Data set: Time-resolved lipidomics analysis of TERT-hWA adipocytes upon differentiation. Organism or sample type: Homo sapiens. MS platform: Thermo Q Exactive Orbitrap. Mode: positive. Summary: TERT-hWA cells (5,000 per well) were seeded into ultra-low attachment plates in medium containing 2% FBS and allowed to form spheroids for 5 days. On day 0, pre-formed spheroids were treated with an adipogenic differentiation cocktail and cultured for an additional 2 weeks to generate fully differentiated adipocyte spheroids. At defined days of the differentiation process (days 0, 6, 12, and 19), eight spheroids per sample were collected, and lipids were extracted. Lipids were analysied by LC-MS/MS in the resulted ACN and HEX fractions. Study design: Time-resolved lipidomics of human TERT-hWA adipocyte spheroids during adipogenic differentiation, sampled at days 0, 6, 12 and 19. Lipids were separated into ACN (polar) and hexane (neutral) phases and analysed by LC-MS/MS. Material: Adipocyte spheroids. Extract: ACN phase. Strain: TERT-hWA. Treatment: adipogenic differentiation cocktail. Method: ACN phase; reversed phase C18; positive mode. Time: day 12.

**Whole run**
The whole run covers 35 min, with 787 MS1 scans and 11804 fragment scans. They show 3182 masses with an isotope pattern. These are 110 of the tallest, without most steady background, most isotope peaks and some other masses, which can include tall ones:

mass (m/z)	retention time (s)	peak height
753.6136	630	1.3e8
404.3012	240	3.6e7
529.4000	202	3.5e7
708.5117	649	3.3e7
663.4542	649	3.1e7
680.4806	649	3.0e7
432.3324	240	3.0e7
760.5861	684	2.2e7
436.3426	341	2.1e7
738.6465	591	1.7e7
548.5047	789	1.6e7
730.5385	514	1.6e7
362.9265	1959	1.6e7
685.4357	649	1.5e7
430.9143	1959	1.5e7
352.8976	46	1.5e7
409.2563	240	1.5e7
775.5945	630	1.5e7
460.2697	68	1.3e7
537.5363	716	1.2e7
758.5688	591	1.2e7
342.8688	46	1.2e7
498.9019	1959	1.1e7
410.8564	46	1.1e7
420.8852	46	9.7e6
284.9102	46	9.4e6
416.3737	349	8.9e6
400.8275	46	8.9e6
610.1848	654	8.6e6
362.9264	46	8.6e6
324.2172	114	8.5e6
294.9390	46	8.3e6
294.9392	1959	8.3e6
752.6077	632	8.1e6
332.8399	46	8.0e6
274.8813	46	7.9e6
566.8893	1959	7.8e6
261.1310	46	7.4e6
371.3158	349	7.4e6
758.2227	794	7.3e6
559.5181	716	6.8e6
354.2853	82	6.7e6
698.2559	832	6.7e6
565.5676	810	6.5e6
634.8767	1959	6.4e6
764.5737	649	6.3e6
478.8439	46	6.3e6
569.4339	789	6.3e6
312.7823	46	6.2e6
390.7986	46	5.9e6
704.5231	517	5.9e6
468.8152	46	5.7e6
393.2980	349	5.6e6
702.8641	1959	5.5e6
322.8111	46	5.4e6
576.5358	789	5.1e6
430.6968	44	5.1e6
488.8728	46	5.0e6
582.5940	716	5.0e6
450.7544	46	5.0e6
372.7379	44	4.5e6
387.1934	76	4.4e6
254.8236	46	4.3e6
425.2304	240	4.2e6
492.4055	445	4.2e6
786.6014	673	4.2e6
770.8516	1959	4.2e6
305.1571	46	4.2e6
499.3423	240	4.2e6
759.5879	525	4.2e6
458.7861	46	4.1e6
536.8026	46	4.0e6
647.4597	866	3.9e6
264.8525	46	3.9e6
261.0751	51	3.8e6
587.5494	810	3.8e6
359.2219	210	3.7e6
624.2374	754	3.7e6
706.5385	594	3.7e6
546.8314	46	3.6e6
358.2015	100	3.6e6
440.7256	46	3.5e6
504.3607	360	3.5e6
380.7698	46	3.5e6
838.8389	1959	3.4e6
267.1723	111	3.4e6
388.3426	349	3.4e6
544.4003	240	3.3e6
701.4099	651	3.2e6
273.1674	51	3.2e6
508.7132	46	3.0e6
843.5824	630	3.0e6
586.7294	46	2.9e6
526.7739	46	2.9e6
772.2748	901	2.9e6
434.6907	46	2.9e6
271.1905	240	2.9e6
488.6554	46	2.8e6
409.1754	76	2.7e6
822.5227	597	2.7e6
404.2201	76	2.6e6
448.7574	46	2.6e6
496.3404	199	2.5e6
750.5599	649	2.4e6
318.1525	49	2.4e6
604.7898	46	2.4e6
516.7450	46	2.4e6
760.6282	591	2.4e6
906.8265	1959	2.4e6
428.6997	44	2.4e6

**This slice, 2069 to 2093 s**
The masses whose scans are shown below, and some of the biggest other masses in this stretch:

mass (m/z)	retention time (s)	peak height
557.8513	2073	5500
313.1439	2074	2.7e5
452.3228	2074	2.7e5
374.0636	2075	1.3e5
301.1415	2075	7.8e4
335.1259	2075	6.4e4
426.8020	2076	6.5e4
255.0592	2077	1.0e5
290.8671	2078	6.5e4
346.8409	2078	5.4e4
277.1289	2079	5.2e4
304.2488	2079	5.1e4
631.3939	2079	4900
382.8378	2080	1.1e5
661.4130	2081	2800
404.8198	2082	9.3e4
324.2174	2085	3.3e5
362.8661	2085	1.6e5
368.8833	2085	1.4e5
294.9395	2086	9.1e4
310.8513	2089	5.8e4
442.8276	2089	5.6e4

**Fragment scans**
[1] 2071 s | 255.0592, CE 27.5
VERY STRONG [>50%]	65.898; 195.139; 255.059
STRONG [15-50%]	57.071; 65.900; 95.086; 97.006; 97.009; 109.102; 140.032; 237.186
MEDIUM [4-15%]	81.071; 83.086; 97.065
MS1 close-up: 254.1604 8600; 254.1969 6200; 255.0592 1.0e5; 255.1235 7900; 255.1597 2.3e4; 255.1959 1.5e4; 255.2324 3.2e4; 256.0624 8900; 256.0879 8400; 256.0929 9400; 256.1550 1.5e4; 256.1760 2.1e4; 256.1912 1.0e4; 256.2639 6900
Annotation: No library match. No formula scored well.

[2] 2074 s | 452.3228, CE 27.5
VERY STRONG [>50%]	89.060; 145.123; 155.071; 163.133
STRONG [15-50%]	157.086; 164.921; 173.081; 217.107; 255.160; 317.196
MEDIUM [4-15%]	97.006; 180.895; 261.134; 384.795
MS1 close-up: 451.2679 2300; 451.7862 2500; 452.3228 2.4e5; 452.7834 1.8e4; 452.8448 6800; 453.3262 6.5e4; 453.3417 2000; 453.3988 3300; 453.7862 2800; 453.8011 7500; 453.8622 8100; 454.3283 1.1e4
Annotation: Tentatively Bis[2-(2-butoxyethoxy)ethyl] hexandioate, CCCCOCCOCCOC(=O)CCCCC(=O)OCCOCCOCCCC (C22H42O8, [M+NH4]+).
Structure candidates for C22H42O8 [M+NH4]+, most likely first:
- 69% Bis[2-(2-butoxyethoxy)ethyl] hexandioate, CCCCOCCOCCOC(=O)CCCCC(=O)OCCOCCOCCCC
- 31% not listed
Peak formulas, by exact mass:
- 89.060 C4H9O2+
- 145.123 C8H17O2+
- 155.071 C8H11O3+
- 157.086 C8H13O3+
- 163.133 C8H19O3+
- 173.081 C8H13O4+
- 217.107 C10H17O5+

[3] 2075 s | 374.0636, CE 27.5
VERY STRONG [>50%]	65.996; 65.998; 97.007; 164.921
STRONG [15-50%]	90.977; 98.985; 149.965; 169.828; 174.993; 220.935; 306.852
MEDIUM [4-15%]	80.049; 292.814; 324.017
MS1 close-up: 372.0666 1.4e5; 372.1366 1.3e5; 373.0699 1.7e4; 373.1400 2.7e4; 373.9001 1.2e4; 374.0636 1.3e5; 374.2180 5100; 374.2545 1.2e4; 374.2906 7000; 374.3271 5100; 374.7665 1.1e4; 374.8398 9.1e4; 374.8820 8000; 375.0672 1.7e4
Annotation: Reads as inorganic or metal-containing ion. This scan alone may not settle the call.

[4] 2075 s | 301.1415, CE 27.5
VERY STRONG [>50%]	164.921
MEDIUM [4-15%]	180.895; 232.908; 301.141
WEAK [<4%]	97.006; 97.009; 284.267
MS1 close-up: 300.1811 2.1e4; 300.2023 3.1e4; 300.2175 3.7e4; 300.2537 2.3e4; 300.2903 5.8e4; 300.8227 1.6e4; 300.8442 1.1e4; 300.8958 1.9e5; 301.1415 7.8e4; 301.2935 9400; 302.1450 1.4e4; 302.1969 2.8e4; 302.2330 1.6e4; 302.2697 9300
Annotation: Ion formula C16H22NaO4+; adduct and structure open. This ion alone may not settle the call. Some main peaks are unassigned, so the spectrum may be mixed. The spectrum may be mixed.

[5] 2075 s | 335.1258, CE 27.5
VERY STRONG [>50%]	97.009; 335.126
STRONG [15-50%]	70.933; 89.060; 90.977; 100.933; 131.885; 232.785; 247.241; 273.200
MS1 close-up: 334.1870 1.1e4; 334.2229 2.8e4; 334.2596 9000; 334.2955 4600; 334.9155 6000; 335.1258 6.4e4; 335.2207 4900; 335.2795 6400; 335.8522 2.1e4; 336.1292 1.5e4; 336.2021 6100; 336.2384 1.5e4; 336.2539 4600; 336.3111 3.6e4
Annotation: Ion formula C19H20NaO4+; adduct and structure open. This ion alone may not settle the call. Some main peaks are unassigned, so the spectrum may be mixed.

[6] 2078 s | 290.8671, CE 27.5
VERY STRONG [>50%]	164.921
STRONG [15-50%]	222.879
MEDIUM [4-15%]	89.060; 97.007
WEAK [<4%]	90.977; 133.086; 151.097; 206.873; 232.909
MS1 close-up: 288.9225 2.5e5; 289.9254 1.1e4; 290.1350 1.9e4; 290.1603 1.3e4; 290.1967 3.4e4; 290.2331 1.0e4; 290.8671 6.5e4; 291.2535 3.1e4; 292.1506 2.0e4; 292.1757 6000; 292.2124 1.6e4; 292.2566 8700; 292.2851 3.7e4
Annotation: Reads as inorganic or metal-containing ion.

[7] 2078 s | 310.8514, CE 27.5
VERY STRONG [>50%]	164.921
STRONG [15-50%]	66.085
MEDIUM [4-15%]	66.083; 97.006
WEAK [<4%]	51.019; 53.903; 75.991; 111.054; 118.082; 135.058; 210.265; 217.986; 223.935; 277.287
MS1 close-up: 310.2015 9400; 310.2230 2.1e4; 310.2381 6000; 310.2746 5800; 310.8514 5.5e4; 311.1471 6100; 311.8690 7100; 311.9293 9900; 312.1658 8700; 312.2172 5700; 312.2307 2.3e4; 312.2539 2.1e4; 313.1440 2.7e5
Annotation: Reads as inorganic or metal-containing ion. This scan alone may not settle the call.

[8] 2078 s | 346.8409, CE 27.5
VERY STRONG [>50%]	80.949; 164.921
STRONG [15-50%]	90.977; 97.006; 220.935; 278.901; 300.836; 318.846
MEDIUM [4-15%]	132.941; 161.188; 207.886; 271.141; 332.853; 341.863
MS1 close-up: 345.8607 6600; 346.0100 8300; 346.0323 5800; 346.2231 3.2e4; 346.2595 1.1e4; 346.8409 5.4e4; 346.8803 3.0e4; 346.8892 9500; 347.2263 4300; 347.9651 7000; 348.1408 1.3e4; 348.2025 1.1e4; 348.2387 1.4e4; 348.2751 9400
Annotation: Reads as inorganic or metal-containing ion.

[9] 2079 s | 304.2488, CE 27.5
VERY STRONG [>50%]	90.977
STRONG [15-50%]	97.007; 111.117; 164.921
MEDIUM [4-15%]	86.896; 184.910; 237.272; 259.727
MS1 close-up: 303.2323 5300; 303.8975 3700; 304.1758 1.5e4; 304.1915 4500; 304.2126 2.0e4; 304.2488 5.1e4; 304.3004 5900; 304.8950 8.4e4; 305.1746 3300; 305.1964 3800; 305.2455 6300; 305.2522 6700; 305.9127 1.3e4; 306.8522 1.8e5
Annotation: Best ion formula, uncertain: C16H34NO4+. This scan alone may not settle the call. Some main peaks are unassigned, so the spectrum may be mixed. The spectrum may be mixed.

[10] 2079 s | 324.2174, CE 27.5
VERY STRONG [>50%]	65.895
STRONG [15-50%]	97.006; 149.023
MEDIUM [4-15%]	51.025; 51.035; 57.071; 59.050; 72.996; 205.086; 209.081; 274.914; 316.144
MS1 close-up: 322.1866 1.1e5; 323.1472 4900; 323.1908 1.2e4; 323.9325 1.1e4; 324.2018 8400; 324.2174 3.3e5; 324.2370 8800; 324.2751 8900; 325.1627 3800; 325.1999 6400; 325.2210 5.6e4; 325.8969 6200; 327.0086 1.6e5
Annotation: Ion formula C18H30NO4+; adduct and structure open. This scan alone may not settle the call. Some main peaks are unassigned, so the spectrum may be mixed.

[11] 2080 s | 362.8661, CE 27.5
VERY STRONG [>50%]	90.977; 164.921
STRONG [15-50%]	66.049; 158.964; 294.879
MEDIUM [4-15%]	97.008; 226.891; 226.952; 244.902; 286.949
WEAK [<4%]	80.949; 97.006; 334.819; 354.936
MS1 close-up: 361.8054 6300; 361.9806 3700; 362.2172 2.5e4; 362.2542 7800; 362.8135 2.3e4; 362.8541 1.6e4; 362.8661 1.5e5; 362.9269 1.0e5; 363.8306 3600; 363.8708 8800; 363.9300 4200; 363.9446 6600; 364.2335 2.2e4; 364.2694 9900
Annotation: Reads as inorganic or metal-containing ion.

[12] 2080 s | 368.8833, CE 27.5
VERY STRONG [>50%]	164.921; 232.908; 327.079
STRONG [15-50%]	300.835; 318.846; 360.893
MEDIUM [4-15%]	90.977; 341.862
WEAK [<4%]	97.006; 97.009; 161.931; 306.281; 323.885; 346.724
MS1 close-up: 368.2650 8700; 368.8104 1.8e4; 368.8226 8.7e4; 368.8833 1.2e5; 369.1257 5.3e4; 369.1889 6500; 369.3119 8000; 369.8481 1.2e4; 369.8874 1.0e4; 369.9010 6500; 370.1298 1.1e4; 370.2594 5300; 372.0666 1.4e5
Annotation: Reads as inorganic or metal-containing ion. The spectrum may be mixed.

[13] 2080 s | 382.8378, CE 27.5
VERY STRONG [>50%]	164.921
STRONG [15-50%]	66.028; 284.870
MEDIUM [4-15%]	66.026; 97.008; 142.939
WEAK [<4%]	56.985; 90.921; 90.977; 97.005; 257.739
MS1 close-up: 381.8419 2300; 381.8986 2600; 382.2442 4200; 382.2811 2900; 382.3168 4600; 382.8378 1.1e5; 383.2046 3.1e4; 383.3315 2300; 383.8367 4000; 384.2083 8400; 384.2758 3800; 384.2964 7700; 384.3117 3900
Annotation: Reads as inorganic or metal-containing ion.

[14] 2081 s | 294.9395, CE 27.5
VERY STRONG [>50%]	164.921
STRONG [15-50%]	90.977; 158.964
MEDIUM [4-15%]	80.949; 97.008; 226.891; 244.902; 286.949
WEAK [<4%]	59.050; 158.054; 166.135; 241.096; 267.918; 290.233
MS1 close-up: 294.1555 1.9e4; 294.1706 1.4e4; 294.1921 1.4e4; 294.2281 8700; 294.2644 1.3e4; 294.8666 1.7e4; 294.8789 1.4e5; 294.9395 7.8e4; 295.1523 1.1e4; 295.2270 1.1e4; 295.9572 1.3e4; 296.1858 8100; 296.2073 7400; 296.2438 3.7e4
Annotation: Reads as salt cluster ion. This scan alone may not settle the call. The spectrum may be mixed.

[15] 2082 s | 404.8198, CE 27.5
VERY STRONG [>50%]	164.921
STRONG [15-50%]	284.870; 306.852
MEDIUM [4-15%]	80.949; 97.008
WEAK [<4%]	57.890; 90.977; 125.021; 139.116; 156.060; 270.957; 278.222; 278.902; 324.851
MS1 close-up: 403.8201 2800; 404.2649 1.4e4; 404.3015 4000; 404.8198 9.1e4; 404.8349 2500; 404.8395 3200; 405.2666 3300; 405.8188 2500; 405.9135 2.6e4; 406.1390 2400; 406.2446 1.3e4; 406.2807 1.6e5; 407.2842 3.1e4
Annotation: Reads as inorganic or metal-containing ion.

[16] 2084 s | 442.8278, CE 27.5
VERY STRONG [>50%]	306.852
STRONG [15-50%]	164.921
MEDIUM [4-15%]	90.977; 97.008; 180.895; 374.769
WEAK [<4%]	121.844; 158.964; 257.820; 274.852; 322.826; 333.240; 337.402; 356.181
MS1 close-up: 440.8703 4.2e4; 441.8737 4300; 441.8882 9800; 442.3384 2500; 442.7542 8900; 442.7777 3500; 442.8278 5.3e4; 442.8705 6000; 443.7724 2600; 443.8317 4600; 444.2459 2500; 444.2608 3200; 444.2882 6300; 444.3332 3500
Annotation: Reads as inorganic or metal-containing ion.

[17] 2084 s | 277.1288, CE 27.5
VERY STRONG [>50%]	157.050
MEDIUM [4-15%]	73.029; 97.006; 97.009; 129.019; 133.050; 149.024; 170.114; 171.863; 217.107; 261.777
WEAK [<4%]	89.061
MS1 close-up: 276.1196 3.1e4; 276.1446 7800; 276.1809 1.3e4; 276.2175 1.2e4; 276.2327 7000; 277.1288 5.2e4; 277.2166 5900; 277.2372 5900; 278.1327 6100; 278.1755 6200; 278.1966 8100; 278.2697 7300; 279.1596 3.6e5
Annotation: Likely Triethyl citrate, CCOC(=O)CC(O)(CC(=O)OCC)C(=O)OCC (C12H20O7, [M+H]+).
Structure candidates for C12H20O7 [M+H]+, most likely first:
- 84% Triethyl citrate, CCOC(=O)CC(O)(CC(=O)OCC)C(=O)OCC
- 16% not listed
Peak formulas, by exact mass:
- 73.029 C3H5O2+
- 129.019 C5H5O4+ (C7H16O3 lost)
- 133.050 C5H9O4+ (C7H12O3 lost)
- 149.024 C8H5O3+
- 157.050 C7H9O4+ (C5H12O3 lost)
- 217.107 C10H17O5+ (C2H4O2 lost)

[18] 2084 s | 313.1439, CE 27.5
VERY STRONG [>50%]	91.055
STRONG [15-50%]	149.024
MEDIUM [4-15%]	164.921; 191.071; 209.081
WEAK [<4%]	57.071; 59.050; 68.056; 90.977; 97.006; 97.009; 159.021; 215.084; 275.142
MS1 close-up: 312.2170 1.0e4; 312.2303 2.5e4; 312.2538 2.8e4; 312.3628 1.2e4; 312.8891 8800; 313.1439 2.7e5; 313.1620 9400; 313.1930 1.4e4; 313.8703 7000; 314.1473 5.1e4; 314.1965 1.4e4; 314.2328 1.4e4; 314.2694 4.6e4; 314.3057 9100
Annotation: [M+H]+ of C19H20O4; probably Benzyl butyl phthalate, CCCCOC(=O)c1ccccc1C(=O)OCc1ccccc1 or a near isomer.
Peak formulas, by exact mass:
- 91.055 C7H7+
- 149.024 C8H5O3+ (C11H16O lost)
- 191.071 C11H11O3+ (C8H10O lost)
- 209.081 C11H13O4+ (C8H8 lost)

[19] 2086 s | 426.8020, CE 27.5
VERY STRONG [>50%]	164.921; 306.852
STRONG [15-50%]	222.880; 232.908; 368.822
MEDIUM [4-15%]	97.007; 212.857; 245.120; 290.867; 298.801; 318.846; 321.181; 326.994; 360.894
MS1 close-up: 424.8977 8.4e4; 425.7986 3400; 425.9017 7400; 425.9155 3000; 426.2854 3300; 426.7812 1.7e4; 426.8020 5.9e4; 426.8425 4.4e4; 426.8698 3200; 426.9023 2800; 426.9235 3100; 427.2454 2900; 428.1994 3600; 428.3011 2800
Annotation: Reads as inorganic or metal-containing ion. The spectrum may be mixed.

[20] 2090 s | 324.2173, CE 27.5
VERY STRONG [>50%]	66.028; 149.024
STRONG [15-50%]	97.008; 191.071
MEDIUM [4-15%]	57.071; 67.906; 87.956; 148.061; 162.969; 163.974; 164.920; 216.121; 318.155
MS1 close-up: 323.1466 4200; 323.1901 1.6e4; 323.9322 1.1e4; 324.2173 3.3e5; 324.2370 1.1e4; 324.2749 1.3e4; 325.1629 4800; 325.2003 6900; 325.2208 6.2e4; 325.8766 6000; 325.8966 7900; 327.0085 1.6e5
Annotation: Ion formula C18H30NO4+; adduct and structure open. This scan alone may not settle the call. Some main peaks are unassigned, so the spectrum may be mixed.

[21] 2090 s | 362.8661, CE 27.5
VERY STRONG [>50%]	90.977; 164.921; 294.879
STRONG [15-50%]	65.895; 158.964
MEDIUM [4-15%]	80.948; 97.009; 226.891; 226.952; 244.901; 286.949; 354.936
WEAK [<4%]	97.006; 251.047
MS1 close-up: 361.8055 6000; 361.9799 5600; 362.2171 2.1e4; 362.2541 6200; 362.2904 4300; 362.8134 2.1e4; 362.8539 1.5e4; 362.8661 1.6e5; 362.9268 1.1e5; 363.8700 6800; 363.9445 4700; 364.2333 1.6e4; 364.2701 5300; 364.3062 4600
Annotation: Reads as inorganic or metal-containing ion.

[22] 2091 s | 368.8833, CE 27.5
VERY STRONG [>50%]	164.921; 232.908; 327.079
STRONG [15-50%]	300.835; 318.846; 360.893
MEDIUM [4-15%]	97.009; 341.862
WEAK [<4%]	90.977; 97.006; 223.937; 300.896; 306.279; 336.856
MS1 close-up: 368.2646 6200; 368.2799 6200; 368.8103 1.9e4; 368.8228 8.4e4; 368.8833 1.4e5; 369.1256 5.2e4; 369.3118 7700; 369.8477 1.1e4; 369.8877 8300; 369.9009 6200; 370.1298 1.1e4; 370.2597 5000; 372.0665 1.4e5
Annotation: Reads as inorganic or metal-containing ion. The spectrum may be mixed.

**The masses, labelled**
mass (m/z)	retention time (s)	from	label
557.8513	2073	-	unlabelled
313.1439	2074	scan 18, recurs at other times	likely Benzyl butyl phthalate or an isomer, C19H20O4 [M+H]+, usually a lab contaminant (perhaps background, or a peak's tail)
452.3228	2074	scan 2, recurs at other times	tentatively Bis[2-(2-butoxyethoxy)ethyl] hexandioate, C22H42O8 [M+NH4]+, usually a lab contaminant (perhaps background, or a peak's tail)
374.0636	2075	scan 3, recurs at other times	probably an inorganic or metal-containing ion (perhaps background, or a peak's tail)
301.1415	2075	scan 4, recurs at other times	probably C16H22NaO4+ (the spectrum may be mixed) (perhaps background, or a peak's tail)
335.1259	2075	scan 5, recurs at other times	probably C19H20NaO4+ (the spectrum may be mixed) (perhaps background, or a peak's tail)
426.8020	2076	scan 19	probably an inorganic or metal-containing ion
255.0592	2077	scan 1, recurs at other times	unlabelled (perhaps background, or a peak's tail)
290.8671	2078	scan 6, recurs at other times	probably an inorganic or metal-containing ion (perhaps background, or a peak's tail)
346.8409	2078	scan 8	probably an inorganic or metal-containing ion
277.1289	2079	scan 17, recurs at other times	likely Triethyl citrate, C12H20O7 [M+H]+, usually a lab contaminant (perhaps background, or a peak's tail)
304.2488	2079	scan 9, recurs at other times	tentatively C16H34NO4+ (the spectrum may be mixed) (perhaps background, or a peak's tail)
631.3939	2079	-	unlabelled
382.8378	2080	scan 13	probably an inorganic or metal-containing ion
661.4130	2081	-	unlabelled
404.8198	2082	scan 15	probably an inorganic or metal-containing ion
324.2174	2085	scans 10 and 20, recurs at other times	probably C18H30NO4+ (the spectrum may be mixed) (perhaps background, or a peak's tail)
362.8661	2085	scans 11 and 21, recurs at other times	probably an inorganic or metal-containing ion (perhaps background, or a peak's tail)
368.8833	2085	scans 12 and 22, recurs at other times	probably an inorganic or metal-containing ion (perhaps background, or a peak's tail)
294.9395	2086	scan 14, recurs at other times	probably a salt cluster ion (perhaps background, or a peak's tail)
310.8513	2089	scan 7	probably an inorganic or metal-containing ion
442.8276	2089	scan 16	probably an inorganic or metal-containing ion